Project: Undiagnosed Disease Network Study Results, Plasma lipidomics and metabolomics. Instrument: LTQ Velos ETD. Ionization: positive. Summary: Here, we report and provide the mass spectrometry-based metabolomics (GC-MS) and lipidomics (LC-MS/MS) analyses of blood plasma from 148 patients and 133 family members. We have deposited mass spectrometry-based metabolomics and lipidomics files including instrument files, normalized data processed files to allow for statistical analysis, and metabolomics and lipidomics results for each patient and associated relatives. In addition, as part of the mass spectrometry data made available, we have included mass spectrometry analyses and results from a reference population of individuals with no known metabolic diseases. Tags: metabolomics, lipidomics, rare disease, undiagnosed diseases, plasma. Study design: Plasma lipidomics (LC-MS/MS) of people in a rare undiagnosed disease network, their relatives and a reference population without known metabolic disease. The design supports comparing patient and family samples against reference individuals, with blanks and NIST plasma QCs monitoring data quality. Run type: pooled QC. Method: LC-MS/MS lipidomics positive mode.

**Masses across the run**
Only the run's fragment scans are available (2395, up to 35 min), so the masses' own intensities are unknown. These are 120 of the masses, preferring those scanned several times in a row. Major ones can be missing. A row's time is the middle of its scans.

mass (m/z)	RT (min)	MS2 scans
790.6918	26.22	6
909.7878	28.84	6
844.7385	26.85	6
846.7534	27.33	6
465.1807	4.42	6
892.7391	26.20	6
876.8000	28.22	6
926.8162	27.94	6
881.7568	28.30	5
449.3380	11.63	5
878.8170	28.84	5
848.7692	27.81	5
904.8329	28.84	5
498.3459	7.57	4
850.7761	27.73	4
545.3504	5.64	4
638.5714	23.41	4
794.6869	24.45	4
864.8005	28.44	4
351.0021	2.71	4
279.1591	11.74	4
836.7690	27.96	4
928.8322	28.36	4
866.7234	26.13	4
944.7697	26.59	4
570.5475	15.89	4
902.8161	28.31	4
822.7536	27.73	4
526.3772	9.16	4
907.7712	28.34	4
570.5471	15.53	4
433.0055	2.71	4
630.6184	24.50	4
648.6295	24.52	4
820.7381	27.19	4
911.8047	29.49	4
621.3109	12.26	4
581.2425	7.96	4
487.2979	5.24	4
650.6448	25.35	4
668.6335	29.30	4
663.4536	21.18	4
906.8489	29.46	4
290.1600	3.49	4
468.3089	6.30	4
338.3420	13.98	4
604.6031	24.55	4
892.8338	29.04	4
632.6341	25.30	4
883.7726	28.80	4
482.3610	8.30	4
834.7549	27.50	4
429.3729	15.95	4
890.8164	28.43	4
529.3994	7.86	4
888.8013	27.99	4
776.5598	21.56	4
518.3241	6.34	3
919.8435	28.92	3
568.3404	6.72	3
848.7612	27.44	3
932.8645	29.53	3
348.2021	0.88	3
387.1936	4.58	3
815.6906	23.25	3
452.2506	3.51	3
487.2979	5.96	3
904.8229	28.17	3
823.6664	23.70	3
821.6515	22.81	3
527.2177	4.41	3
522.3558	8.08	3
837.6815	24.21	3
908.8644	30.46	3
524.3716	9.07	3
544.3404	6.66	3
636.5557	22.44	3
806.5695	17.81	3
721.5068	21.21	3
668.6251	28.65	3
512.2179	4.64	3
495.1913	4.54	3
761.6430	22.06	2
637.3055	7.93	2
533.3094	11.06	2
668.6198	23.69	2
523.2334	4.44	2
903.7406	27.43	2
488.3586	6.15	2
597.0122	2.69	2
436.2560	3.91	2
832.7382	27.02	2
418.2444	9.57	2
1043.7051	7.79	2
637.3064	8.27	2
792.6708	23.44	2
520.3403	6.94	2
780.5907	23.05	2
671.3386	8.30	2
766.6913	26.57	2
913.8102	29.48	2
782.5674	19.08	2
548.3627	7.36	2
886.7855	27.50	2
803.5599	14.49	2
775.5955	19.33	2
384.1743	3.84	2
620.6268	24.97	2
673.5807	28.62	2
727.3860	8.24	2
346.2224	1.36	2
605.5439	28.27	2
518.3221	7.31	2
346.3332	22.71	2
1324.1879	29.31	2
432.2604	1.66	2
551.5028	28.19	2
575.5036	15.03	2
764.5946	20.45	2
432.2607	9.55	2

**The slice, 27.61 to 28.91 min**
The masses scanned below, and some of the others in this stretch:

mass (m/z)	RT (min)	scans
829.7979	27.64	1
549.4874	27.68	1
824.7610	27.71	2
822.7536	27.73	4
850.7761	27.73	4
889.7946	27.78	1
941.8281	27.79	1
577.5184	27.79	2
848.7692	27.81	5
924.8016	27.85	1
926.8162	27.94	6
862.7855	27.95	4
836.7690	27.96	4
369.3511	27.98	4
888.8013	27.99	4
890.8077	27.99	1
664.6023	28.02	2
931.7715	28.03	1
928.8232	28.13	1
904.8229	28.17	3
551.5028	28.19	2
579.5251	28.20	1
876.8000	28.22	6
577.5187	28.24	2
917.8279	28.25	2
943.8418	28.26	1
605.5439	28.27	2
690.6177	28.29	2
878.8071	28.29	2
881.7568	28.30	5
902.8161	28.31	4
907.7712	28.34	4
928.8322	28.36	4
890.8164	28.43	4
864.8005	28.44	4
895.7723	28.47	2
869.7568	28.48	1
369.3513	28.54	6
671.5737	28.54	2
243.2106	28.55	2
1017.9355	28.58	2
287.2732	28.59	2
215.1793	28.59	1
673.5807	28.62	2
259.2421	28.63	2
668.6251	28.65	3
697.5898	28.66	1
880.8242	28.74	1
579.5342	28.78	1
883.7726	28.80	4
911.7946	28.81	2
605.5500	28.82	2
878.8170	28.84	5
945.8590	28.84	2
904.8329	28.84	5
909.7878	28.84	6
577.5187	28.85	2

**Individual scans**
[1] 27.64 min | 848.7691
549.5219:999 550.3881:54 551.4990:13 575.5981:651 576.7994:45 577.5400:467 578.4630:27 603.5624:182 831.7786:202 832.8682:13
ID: Composition C53H102NO6+; not identified further. This scan alone may not settle the call.

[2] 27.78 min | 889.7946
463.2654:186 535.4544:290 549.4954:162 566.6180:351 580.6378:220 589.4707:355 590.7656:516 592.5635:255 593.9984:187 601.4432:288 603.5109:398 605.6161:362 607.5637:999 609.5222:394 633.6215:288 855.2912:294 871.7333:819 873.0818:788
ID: Tentative composition C55H105N2O6+. This ion alone may not settle the call.

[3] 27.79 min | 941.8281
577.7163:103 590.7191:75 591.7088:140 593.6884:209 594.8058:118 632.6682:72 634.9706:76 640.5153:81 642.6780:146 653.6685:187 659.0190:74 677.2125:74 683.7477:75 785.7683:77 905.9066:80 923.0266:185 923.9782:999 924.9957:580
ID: Composition C59H109N2O6+; not identified further. This ion alone may not settle the call.

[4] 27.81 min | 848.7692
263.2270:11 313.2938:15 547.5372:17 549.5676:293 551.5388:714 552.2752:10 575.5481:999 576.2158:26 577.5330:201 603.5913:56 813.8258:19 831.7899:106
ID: Composition C53H102NO6+; not identified further. This scan alone may not settle the call.

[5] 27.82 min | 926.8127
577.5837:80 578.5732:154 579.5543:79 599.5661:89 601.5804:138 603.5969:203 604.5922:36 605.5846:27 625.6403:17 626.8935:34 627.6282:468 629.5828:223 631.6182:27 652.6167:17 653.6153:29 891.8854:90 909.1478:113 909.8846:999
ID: Tentative composition C59H108NO6+. This scan alone may not settle the call.

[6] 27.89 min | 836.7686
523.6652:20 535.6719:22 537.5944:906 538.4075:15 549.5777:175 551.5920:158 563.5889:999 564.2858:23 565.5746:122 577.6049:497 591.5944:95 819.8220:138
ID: Composition C52H102NO6+; not identified further. This scan alone may not settle the call.

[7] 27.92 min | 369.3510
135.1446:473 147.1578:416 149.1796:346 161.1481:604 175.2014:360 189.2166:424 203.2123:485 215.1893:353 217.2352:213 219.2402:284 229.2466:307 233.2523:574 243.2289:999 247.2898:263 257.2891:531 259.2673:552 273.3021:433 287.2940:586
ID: Tentative composition C27H45+. This scan alone may not settle the call. Much of the strong signal is not assigned to this ion.

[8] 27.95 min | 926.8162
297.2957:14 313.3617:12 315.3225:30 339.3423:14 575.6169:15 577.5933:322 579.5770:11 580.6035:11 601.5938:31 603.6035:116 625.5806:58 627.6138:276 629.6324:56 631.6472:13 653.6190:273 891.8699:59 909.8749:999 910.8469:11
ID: Composition C59H108NO6+; not identified further. This scan alone may not settle the call. Much of the strong signal is not assigned to this ion.

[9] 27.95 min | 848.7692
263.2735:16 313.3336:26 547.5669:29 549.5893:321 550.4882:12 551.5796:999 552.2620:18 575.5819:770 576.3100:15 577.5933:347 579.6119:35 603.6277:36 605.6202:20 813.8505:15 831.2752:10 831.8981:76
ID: Composition C53H102NO6+; not identified further. This scan alone may not settle the call.

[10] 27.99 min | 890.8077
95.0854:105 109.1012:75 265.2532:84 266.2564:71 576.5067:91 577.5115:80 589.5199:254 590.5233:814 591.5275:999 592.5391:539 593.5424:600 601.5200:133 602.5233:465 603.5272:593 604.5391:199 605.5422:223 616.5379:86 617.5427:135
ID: Tentative composition C56H106NO6+. The selected precursor is its M+2 isotope peak.

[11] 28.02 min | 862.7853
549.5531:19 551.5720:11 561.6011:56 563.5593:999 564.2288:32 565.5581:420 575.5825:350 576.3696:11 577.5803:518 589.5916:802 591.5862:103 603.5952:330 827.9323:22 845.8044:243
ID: Composition C54H104NO6+; not identified further. Likely class: Glycerolipids. This scan alone may not settle the call.
Fragment ions: 565.5581 C37H73O3+ | 589.5916 C40H77O2+

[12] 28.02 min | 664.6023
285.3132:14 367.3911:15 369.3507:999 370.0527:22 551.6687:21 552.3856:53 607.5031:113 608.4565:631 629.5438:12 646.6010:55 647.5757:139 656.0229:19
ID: Fragments are those of a cholesteryl ester. Mass fits CE 18:3, C45H74O2, as [M+NH4]+.
Fragment ions: 369.3507 C27H45+ | 647.5757 C45H75O2+ (loss of NH3)

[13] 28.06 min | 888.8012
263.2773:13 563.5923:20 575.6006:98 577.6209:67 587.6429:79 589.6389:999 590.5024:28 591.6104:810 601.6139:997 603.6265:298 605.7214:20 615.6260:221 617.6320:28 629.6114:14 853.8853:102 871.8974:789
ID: Composition C56H106NO6+; not identified further. This scan alone may not settle the call.

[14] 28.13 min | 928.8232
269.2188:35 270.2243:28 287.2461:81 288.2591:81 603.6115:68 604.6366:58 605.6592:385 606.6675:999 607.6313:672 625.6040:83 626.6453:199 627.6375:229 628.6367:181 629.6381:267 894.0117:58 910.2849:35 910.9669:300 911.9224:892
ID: Tentative composition C59H108NO6+. The selected precursor is its M+2 isotope peak.

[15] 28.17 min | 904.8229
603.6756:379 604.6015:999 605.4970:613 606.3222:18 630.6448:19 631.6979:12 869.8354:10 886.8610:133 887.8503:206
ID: Tentative composition C57H108NO6+. The selected precursor is its M+2 isotope peak.

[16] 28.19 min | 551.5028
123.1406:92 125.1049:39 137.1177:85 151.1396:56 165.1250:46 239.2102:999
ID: Composition C35H67O4+; not identified further. This scan alone may not settle the call.

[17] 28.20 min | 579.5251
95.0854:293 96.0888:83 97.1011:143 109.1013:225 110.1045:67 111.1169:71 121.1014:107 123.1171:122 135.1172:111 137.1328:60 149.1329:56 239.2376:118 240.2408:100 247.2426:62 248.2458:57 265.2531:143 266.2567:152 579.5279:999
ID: Small ions: 149.1329 C11H17+, 137.1328 C10H17+, 135.1172 C10H15+, 123.1171 C9H15+, 121.1014 C9H13+, 111.1169 C8H15+, 109.1013 C8H13+, 97.1011 C7H13+, 95.0854 C7H11+. Formula: undetermined. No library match.

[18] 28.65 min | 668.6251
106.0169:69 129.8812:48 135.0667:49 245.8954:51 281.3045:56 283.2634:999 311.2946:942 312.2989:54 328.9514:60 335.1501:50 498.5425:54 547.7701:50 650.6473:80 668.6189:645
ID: Likely the lipid CE 18:2 (C45H76O2, [M+NH4]+). The selected precursor is its M+2 isotope peak.

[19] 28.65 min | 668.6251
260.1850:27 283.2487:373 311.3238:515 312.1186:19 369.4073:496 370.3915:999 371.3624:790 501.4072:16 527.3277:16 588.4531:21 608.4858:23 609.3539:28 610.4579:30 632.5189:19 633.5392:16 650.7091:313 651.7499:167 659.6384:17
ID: Tentative composition C45H80NO2+. The selected precursor is its M+2 isotope peak.

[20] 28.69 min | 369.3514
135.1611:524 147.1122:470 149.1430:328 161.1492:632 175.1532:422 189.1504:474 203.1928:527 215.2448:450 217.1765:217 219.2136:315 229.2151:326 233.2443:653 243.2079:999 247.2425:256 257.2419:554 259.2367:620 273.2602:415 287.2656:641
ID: Tentative composition C27H45+. This scan alone may not settle the call. Much of the strong signal is not assigned to this ion.

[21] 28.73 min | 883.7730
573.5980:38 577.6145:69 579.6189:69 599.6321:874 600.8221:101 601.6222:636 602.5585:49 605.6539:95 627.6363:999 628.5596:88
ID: Composition C55H104NaO6+; not identified further. This scan alone may not settle the call.

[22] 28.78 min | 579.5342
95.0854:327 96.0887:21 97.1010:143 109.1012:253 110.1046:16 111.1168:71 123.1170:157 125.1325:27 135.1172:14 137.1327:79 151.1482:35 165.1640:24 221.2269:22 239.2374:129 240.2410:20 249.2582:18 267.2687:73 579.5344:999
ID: Tentative composition C37H71O4+.
Fragment ions: 95.0854 C7H11+ | 97.1010 C7H13+ | 109.1012 C8H13+ | 111.1168 C8H15+ | 123.1170 C9H15+ | 125.1325 C9H17+ | 135.1172 C10H15+ | 137.1327 C10H17+ | 151.1482 C11H19+ | 165.1640 C12H21+ | 221.2269 C16H29+ | 239.2374 C16H31O+ | 249.2582 C18H33+ | 267.2687 C18H35O+ | 579.5344 precursor

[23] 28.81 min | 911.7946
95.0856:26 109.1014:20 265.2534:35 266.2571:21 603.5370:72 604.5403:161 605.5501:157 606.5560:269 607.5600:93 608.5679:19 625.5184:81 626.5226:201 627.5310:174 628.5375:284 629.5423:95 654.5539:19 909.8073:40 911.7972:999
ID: Composition C57H106NaO6+; not identified further. Likely class: Glycerolipids. The selected precursor is its M+2 isotope peak.

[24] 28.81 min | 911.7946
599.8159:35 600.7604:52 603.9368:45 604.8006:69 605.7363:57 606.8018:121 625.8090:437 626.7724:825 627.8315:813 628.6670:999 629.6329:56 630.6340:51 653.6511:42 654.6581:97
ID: Composition C57H106NaO6+; not identified further. The selected precursor is its M+2 isotope peak.

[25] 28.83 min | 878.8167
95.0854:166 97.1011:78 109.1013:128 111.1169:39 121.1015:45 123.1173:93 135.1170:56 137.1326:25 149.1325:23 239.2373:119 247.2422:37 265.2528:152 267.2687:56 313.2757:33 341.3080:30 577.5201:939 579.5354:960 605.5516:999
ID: Level 3: TG 52:1 | C55H104O6 | [M+NH4]+.
Fragment ions: 95.0854 C7H11+ | 97.1011 C7H13+ | 109.1013 C8H13+ | 121.1015 C9H13+ | 123.1173 C9H15+ | 135.1170 C10H15+ | 239.2373 C16H31O+ | 265.2528 C18H33O+ | 267.2687 C18H35O+ | 577.5201 C37H69O4+ | 579.5354 C37H71O4+ | 605.5516 C39H73O4+

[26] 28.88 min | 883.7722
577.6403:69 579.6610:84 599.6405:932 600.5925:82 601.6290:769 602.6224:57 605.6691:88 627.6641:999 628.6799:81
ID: Elutes with scan 25, and the two masses fit one molecule, C55H104O6, as [M+NH4]+ there and [M+Na]+ here. So this ion is probably C55H104NaO6+.

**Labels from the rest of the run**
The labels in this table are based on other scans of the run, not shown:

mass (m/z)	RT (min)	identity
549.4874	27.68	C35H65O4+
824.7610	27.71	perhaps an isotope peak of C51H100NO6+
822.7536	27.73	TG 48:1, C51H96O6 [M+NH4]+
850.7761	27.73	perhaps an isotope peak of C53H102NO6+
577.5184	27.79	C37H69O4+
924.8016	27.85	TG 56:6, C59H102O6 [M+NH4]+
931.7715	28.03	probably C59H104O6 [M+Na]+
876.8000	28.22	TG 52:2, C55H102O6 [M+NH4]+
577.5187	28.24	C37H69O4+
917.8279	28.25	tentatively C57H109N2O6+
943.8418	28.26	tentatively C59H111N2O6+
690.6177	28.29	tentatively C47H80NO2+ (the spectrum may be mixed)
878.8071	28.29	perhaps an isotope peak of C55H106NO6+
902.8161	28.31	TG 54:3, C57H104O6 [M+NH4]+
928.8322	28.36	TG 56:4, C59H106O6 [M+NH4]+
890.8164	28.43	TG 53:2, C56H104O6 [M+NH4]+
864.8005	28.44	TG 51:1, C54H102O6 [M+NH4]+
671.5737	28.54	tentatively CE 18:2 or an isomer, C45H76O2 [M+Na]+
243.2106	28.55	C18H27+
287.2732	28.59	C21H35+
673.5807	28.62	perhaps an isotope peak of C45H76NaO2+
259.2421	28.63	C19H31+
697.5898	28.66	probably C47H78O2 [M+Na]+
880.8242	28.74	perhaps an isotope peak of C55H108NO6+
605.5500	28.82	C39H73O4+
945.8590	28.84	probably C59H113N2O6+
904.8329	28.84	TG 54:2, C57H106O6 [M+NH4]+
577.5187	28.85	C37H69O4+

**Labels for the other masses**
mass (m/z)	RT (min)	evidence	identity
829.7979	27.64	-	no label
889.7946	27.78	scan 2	tentatively C55H105N2O6+
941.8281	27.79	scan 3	probably C59H109N2O6+
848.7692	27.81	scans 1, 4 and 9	probably C53H102NO6+
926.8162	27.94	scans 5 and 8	tentatively C59H108NO6+
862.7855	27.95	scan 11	probably C54H104NO6+
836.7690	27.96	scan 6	probably C52H102NO6+
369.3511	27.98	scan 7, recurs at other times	tentatively C27H45+ (the spectrum may be mixed) (perhaps background, or a peak's tail)
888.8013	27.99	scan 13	probably C56H106NO6+
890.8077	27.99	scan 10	perhaps an isotope peak of C56H106NO6+
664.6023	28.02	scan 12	CE 18:3, C45H74O2 [M+NH4]+
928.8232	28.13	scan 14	perhaps an isotope peak of C59H108NO6+
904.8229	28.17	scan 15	perhaps an isotope peak of C57H108NO6+
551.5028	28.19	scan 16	probably C35H67O4+
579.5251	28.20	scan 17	no label
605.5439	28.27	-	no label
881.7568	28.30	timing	probably [M+Na]+ of the molecule that gives 876.8000 (TG 52:2)
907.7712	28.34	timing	probably [M+Na]+ of the molecule that gives 902.8161 (TG 54:3)
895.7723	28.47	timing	probably [M+Na]+ of the molecule that gives 890.8164 (TG 53:2)
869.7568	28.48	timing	probably [M+Na]+ of the molecule that gives 864.8005 (TG 51:1)
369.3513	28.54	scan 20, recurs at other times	tentatively C27H45+ (the spectrum may be mixed) (perhaps background, or a peak's tail)
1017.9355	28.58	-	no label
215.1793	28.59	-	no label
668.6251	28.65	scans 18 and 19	perhaps an isotope peak of C45H80NO2+
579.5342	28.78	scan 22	tentatively C37H71O4+
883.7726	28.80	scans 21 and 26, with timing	probably [M+Na]+ of the molecule that gives 878.8170 (TG 52:1)
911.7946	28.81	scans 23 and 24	perhaps an isotope peak of C57H106NaO6+
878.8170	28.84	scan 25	TG 52:1, C55H104O6 [M+NH4]+
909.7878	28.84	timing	probably [M+Na]+ of the molecule that gives 904.8329 (TG 54:2)

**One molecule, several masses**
- At 28.22 min, 2 masses probably come from one molecule, TG 52:2 (C55H102O6): 876.8000 [M+NH4]+ and 881.7568 [M+Na]+.
- At 28.31 min, 2 masses probably come from one molecule, TG 54:3 (C57H104O6): 902.8161 [M+NH4]+ and 907.7712 [M+Na]+.
- At 28.43 min, 2 masses probably come from one molecule, TG 53:2 (C56H104O6): 890.8164 [M+NH4]+ and 895.7723 [M+Na]+.
- At 28.44 min, 2 masses probably come from one molecule, TG 51:1 (C54H102O6): 864.8005 [M+NH4]+ and 869.7568 [M+Na]+.
- At 28.84 min, 2 masses probably come from one molecule, TG 52:1 (C55H104O6): 878.8170 [M+NH4]+ and 883.7726 [M+Na]+.
- At 28.84 min, 2 masses probably come from one molecule, TG 54:2 (C57H106O6): 904.8329 [M+NH4]+ and 909.7878 [M+Na]+.